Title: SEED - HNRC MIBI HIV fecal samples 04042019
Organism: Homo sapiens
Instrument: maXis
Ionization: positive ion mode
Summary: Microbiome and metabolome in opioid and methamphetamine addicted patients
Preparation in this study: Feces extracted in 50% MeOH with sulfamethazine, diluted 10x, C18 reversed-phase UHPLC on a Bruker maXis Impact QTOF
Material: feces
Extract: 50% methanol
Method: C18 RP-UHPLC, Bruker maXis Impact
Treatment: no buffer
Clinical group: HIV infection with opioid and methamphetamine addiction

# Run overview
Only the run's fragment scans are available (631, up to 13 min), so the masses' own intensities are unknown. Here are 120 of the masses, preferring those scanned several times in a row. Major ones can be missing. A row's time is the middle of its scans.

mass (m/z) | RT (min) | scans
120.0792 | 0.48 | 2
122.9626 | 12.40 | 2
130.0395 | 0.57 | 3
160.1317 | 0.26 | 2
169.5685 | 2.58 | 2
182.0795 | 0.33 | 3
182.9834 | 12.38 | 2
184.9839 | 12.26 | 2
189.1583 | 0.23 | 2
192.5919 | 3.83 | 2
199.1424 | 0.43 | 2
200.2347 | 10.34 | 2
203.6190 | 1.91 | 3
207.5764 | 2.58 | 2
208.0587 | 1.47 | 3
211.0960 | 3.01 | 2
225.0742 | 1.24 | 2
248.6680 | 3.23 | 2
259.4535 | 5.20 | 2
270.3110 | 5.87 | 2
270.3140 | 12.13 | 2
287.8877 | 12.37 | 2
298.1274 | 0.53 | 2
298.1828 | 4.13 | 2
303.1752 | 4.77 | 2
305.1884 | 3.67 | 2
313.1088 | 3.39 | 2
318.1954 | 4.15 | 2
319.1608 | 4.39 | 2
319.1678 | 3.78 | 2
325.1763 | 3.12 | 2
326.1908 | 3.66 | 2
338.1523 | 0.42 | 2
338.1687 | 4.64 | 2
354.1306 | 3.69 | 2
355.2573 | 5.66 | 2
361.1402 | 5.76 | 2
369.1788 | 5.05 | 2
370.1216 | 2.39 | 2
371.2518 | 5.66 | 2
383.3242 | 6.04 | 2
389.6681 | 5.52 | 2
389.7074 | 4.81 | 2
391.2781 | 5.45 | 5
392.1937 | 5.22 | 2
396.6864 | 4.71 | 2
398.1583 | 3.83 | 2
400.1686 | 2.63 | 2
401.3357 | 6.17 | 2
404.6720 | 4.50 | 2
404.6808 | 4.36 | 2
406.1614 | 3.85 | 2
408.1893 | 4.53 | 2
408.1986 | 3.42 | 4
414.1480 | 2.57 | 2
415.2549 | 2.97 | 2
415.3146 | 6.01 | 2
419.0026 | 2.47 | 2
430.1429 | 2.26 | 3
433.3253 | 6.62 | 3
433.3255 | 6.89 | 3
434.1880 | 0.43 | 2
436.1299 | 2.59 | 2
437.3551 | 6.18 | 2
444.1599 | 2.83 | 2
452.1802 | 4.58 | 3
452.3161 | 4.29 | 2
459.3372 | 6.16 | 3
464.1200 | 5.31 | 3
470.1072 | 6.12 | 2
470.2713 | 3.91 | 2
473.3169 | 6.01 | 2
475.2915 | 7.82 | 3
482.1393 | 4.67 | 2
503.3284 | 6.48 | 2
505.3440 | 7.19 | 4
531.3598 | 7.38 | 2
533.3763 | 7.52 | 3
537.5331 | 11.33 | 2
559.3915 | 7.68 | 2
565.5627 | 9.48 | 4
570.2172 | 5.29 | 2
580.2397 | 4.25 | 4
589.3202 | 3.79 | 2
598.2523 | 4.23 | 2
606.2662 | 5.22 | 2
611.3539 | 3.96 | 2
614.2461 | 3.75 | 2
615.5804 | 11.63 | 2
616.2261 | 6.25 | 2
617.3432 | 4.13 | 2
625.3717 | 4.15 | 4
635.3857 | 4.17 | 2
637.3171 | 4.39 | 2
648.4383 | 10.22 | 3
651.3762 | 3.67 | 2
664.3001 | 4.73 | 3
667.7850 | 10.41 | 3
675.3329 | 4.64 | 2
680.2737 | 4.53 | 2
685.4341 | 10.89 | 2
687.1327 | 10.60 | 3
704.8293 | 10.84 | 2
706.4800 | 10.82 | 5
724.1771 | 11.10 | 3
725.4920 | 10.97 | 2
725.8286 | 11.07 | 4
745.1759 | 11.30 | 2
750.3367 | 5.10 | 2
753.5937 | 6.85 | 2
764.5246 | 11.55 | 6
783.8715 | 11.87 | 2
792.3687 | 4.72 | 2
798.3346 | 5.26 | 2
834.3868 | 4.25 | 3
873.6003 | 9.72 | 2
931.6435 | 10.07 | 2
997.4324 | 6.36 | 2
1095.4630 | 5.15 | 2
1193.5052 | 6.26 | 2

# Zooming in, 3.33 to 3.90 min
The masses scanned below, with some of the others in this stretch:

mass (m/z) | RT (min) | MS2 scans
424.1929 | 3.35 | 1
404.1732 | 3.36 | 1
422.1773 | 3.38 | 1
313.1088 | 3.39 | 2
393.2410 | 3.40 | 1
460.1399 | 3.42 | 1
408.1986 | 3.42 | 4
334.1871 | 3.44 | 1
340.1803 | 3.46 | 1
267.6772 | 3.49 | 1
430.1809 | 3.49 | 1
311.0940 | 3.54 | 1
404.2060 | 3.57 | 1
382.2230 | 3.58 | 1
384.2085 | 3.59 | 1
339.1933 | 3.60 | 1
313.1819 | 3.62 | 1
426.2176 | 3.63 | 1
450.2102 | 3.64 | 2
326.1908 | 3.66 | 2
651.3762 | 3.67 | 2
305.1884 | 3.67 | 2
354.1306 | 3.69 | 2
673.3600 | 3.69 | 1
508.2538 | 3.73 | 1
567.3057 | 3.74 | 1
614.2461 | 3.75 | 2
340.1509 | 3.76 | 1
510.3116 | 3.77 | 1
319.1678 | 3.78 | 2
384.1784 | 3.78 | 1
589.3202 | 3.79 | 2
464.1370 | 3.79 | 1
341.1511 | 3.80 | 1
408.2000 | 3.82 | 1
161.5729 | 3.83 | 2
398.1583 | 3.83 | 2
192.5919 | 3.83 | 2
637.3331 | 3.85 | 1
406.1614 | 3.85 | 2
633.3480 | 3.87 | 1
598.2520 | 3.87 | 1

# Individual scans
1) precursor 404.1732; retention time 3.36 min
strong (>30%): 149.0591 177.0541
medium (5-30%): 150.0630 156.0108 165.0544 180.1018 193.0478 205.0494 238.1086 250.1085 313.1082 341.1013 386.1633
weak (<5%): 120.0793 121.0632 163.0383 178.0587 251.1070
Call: The ion is C21H26NO7+.
Fragment ions:
m/z 120.0793 C8H10N+
m/z 121.0632 C8H9O+
m/z 149.0591 C9H9O2+
m/z 165.0544 C9H9O3+
m/z 177.0541 C10H9O3+
m/z 180.1018 C10H14NO2+
m/z 193.0478 C10H9O4+
m/z 205.0494 C11H9O4+
m/z 238.1086 C12H16NO4+
m/z 250.1085 C13H16NO4+
m/z 313.1082 C18H17O5+
m/z 341.1013 C19H17O6+

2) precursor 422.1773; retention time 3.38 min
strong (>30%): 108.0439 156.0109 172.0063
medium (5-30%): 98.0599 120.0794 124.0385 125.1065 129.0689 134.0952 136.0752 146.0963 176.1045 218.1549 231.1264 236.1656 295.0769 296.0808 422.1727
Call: Tentative composition C21H28NO8+. This ion alone may not settle the call.

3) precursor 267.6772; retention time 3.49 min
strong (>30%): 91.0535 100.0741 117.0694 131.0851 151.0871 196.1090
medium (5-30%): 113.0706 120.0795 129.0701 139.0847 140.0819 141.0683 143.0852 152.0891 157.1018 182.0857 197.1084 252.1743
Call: No confident match or formula.

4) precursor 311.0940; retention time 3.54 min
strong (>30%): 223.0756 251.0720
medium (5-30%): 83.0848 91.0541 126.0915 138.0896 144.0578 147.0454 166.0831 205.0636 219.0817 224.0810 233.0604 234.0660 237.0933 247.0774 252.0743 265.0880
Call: The ion is C18H15O5+.
Fragment ions:
m/z 91.0541 C7H7+
m/z 205.0636 C15H9O+
m/z 219.0817 C16H11O+
m/z 223.0756 C15H11O2+
m/z 233.0604 C16H9O2+
m/z 251.0720 C16H11O3+

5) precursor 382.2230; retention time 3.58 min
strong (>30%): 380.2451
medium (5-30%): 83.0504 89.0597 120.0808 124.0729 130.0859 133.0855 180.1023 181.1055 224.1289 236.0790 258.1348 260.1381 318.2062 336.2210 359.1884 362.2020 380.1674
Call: Tentative composition C20H32NO6+. Some main peaks are unassigned, so the spectrum may be mixed.

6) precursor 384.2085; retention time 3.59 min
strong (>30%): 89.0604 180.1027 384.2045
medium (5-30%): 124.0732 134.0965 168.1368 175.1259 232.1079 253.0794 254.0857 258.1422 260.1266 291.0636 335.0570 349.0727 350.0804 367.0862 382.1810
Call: Low-mass fragments fit 134.0965 C9H12N+, 89.0604 C4H9O2+. Often a marker: 89.0604 (polyethylene glycol unit); isomers are possible.

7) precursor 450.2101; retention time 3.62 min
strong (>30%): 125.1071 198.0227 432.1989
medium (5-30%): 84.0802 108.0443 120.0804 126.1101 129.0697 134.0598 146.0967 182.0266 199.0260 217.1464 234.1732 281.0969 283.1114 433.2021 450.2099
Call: Tentative composition C22H32N3O5S+. This scan alone may not settle the call.
Candidates for C22H31N3O5S [M+H]+, with the chance of each:
CC(=O)Nc1ccc(S(=O)(=O)N(CC(O)C(N)Cc2ccccc2)CC(C)(C)O)cc1 (in silico), p=9%
CC(=O)Nc1ccc(S(=O)(=O)N(CC(C)CO)CC(O)C(N)Cc2ccccc2)cc1 (in silico), p=3%
something else, p=88%
Fragment ions:
m/z 84.0802 C5H10N+
m/z 108.0443 C6H6NO+
m/z 120.0804 C8H10N+
m/z 125.1071 C7H13N2+
m/z 129.0697 C10H9+
m/z 134.0598 C8H8NO+
m/z 146.0967 C10H12N+
m/z 182.0266 C8H8NO2S+
m/z 198.0227 C8H8NO3S+
m/z 281.0969 C13H17N2O3S+
m/z 450.2099 C22H32N3O5S+ (precursor)

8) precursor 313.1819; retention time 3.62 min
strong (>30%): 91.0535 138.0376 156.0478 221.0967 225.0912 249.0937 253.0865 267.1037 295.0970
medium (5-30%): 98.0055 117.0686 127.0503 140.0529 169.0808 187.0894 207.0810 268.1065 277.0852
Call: No annotation.

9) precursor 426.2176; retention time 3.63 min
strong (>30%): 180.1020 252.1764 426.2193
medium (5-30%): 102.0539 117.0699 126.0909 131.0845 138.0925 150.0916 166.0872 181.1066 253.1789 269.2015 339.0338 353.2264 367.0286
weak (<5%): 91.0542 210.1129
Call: Low-mass fragments fit 138.0925 C8H12NO+, 117.0699 C9H9+, 102.0539 C4H8NO2+.

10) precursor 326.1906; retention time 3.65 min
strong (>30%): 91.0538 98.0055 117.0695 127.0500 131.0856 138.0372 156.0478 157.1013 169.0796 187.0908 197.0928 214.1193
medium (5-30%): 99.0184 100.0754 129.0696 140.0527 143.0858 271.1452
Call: Low-mass fragments fit 157.1013 C12H13+, 143.0858 C11H11+, 131.0856 C10H11+, 129.0696 C10H9+, 117.0695 C9H9+.

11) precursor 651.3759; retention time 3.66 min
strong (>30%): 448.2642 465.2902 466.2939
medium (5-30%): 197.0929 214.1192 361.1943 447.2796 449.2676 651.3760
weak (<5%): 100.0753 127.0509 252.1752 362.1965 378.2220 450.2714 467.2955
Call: Ion C35H51N6O4S+, likely [M+H]+ of C35H50N6O4S; structure open.
Candidates for C35H50N6O4S [M+H]+, with the chance of each:
CC(CO)c1nc(CN(C)C(=O)NC(CCN2CCOCC2)C(=O)NC(CCC(N)Cc2ccccc2)Cc2ccccc2)cs1, p=27%
CN(Cc1csc(C(C)(C)O)n1)C(=O)NC(CCN1CCOCC1)C(=O)NC(CCC(N)Cc1ccccc1)Cc1ccccc1, p=7%
something else, p=66%
Fragment ions:
m/z 100.0753 C5H10NO+
m/z 127.0509 C5H7N2O2+
m/z 197.0929 C9H13N2O3+
m/z 214.1192 C9H16N3O3+
m/z 361.1943 C20H29N2O2S+

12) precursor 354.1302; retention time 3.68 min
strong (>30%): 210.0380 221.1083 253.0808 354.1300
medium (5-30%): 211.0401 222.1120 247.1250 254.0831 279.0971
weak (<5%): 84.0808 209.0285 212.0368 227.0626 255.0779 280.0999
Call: Ion C19H20N3O2S+, likely [M+H]+ of C19H19N3O2S; structure open.
Candidates for C19H19N3O2S [M+H]+, with the chance of each:
O=C(O)CN1CCN(C2=Nc3ccccc3Sc3ccccc32)CC1 (in silico), p=21%
something else, p=79%
Fragment ions:
m/z 210.0380 C13H8NS+
m/z 221.1083 C15H13N2+
m/z 253.0808 C15H13N2S+
m/z 279.0971 C17H15N2S+
m/z 354.1300 C19H20N3O2S+ (precursor)

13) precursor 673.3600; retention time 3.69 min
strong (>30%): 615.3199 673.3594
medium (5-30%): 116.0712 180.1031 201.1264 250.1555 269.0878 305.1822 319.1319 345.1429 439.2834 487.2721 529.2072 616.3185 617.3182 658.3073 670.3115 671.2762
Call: Comes out with scan 11, and the two masses fit one molecule, C35H50N6O4S, as [M+H]+ there and [M+Na]+ here. Going by this scan only: Tentative formulas, best first: C41H50N2NaO5+, score 0.16. Low-mass fragments fit 116.0712 C5H10NO2+.

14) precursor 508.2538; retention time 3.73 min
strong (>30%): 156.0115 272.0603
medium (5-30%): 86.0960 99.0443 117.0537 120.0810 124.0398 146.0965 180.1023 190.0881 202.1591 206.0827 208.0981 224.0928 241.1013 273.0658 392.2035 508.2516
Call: Low-mass fragments fit 146.0965 C10H12N+, 120.0810 C8H10N+, 117.0537 C5H9O3+, 86.0960 C5H12N+. Often a marker: 120.0810 (phenylalanine immonium); isomers are possible.

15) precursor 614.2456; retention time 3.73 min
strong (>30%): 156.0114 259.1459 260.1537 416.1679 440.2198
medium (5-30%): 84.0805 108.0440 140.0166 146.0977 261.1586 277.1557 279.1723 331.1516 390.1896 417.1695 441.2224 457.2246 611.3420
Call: Low-mass fragments fit 84.0805 C5H10N+. Often a marker: 84.0805 (lysine or pipecolate immonium); isomers are possible.

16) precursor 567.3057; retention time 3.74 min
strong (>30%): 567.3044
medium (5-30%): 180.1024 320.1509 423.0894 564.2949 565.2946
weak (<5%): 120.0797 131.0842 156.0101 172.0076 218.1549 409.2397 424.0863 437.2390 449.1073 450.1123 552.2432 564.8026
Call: No annotation.

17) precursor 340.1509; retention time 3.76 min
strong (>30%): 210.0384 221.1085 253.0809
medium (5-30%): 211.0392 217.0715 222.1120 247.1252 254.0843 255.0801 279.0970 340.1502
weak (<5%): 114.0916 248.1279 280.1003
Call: [M+H]+ of C19H21N3OS; best candidate, uncertain: Quetiapine Hydroxy Impurity, OCCN1CCN(C2=Nc3ccccc3Sc3ccccc32)CC1.
Candidates for C19H21N3OS [M+H]+, with the chance of each:
Quetiapine Hydroxy Impurity, OCCN1CCN(C2=Nc3ccccc3Sc3ccccc32)CC1, p=68%
[CH2-][S+]1C2=C(C=C=C2)C(N2CCN(CCO)CC2)=Nc2ccccc21 (in silico), p=3%
something else, p=29%
Fragment ions:
m/z 114.0916 C6H12NO+
m/z 210.0384 C13H8NS+
m/z 247.1252 C14H19N2S+
m/z 253.0809 C15H13N2S+
m/z 279.0970 C17H15N2S+
m/z 340.1502 C19H22N3OS+ (precursor)

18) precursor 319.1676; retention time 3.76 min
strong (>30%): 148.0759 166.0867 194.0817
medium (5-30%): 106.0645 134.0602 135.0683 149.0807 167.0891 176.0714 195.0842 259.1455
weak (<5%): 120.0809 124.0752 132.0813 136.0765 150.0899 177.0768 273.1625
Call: Ion C17H23N2O4+, likely [M+H]+ of C17H22N2O4; structure open.
Fragment ions:
m/z 106.0645 C7H8N+
m/z 124.0752 C7H10NO+
m/z 134.0602 C8H8NO+
m/z 136.0765 C8H10NO+
m/z 148.0759 C9H10NO+
m/z 150.0899 C9H12NO+
m/z 166.0867 C9H12NO2+
m/z 176.0714 C10H10NO2+
m/z 194.0817 C10H12NO3+
m/z 259.1455 C15H19N2O2+

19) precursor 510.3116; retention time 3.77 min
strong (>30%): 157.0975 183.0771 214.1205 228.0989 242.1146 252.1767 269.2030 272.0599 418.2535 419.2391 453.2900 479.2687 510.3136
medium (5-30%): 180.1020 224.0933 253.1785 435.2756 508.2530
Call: Losses from the precursor: CH5N to 479.2687.

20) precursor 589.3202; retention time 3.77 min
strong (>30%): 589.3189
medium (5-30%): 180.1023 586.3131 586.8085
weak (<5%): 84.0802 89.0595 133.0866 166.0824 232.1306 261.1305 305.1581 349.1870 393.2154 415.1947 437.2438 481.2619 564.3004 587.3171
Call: Low-mass fragments fit 89.0595 C4H9O2+, 84.0802 C5H10N+. Often a marker: 89.0595 (polyethylene glycol unit); isomers are possible.

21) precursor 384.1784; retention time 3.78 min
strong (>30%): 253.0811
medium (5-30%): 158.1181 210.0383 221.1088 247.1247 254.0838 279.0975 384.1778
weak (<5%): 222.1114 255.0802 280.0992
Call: Quetiapine, OCCOCCN1CCN(C2=Nc3ccccc3Sc3ccccc32)CC1; C21H25N3O2S, [M+H]+. No standard was run. Likely class: Benzothiazepines.
Candidates for C21H25N3O2S [M+H]+, with the chance of each:
Quetiapine, OCCOCCN1CCN(C2=Nc3ccccc3Sc3ccccc32)CC1, p=94%
something else, p=6%
Fragment ions:
m/z 158.1181 C8H16NO2+
m/z 210.0383 C13H8NS+
m/z 253.0811 C15H13N2S+
m/z 384.1778 C21H26N3O2S+ (precursor)

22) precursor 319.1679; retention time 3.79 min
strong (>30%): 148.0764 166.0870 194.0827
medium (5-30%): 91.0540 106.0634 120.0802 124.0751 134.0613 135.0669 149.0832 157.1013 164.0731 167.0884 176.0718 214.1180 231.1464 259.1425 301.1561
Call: Ion C17H23N2O4+, likely [M+H]+ of C17H22N2O4; structure open.
Fragment ions:
m/z 91.0540 C7H7+
m/z 120.0802 C8H10N+
m/z 124.0751 C7H10NO+
m/z 148.0764 C9H10NO+
m/z 157.1013 C12H13+
m/z 166.0870 C9H12NO2+
m/z 176.0718 C10H10NO2+
m/z 259.1425 C15H19N2O2+
m/z 301.1561 C17H21N2O3+

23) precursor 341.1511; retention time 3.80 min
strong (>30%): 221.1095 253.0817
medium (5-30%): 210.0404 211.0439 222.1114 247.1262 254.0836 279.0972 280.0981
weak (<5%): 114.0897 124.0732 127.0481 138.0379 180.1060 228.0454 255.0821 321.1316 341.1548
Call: Appears at about the same time as scan 18, and the two masses fit one molecule, C17H22N2O4, as [M+H]+ there and [M+Na]+ here. Going by this scan only: The ion is C19H22N3OS+. What was isolated is the M+1 isotope of that ion.

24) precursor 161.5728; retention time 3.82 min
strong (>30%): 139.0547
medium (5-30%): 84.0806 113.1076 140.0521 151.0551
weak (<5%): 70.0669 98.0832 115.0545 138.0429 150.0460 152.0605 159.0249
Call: Unknown.

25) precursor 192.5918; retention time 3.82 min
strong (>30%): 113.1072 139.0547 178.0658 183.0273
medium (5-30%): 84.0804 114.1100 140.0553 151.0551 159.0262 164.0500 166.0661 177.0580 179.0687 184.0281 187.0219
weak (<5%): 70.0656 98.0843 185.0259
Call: No annotation.

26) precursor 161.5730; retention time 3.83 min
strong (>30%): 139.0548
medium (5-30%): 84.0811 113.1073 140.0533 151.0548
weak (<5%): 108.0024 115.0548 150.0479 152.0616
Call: No annotation.

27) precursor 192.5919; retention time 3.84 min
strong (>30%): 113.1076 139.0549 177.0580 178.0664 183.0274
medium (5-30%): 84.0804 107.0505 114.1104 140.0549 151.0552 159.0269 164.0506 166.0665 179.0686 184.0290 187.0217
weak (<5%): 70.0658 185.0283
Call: Unknown.

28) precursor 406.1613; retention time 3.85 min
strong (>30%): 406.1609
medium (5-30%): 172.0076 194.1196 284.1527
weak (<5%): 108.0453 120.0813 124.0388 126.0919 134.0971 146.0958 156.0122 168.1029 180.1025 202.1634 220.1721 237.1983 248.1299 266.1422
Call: Comes out with scan 21, and together they fit one molecule, C21H25N3O2S, as [M+H]+ there and [M+Na]+ here. Without that clue: Tentative formulas, best first: C20H28N3O2S2+, score 0.09. Low-mass fragments fit 134.0971 C9H12N+, 120.0813 C8H10N+, 108.0453 C6H6NO+. Often a marker: 120.0813 (phenylalanine immonium); isomers are possible.

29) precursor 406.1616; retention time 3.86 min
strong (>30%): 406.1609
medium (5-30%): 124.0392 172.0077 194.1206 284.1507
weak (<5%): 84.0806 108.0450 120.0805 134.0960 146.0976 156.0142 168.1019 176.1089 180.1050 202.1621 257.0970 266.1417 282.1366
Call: Elutes with scan 21, and the two masses fit one molecule, C21H25N3O2S, as [M+H]+ there and [M+Na]+ here. Going by this scan only: Tentative formulas, best first: C20H28N3O2S2+, score 0.16. Low-mass fragments fit 120.0805 C8H10N+, 84.0806 C5H10N+. Often a marker: 120.0805 (phenylalanine immonium); isomers are possible.

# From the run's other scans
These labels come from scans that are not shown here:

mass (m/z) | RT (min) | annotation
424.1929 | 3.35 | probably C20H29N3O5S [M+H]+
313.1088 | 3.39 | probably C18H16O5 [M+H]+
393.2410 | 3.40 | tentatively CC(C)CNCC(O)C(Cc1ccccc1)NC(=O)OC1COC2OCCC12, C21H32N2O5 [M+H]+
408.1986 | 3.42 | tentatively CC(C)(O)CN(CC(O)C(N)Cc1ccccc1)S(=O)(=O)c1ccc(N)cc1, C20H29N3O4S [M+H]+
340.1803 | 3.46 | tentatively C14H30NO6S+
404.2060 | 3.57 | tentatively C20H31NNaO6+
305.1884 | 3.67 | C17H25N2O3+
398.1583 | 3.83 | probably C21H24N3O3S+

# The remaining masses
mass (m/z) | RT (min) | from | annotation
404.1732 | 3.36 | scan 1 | C21H26NO7+
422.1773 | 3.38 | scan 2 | tentatively C21H28NO8+
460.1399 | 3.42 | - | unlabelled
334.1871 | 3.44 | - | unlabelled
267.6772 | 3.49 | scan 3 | unlabelled
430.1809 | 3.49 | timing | probably [M+Na]+ of the molecule that gives 408.1986 (C20H29N3O4S)
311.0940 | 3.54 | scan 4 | C18H15O5+
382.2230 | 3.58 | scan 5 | tentatively C20H32NO6+ (the spectrum may be mixed)
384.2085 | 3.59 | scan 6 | unlabelled
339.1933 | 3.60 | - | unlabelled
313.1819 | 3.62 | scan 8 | unlabelled
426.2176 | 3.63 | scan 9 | unlabelled
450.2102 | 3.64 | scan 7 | tentatively C22H32N3O5S+
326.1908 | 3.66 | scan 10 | unlabelled
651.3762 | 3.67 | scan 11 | probably C35H50N6O4S [M+H]+
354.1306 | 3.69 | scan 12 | probably C19H19N3O2S [M+H]+
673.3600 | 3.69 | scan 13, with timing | probably [M+Na]+ of the molecule that gives 651.3762 (C35H50N6O4S)
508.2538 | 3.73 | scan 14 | unlabelled
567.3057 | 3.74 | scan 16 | unlabelled
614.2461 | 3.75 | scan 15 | unlabelled
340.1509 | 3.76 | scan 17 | tentatively Quetiapine Hydroxy Impurity, C19H21N3OS [M+H]+
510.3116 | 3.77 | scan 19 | unlabelled
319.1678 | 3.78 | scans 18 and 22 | probably C17H22N2O4 [M+H]+
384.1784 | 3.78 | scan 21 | Quetiapine, C21H25N3O2S [M+H]+
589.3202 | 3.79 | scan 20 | unlabelled
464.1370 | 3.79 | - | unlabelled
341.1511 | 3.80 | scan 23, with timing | probably [M+Na]+ of the molecule that gives 319.1678 (C17H22N2O4)
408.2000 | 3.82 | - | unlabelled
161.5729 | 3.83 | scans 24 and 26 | unlabelled
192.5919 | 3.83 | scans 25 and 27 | unlabelled
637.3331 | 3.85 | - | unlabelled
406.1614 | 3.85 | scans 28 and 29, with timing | probably [M+Na]+ of the molecule that gives 384.1784 (Quetiapine)
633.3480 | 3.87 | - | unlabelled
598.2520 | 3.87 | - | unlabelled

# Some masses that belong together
- At 3.42 min, 2 masses probably come from one molecule, tentatively CC(C)(O)CN(CC(O)C(N)Cc1ccccc1)S(=O)(=O)c1ccc(N)cc1 (C20H29N3O4S): 408.1986 [M+H]+ and 430.1809 [M+Na]+.
- At 3.67 min, 2 masses probably come from one molecule, C35H50N6O4S: 651.3762 [M+H]+ and 673.3600 [M+Na]+.
- At 3.78 min, 2 masses probably come from one molecule, C17H22N2O4: 319.1678 [M+H]+ and 341.1511 [M+Na]+.
- At 3.78 min, 2 masses probably come from one molecule, Quetiapine (C21H25N3O2S): 384.1784 [M+H]+ and 406.1614 [M+Na]+.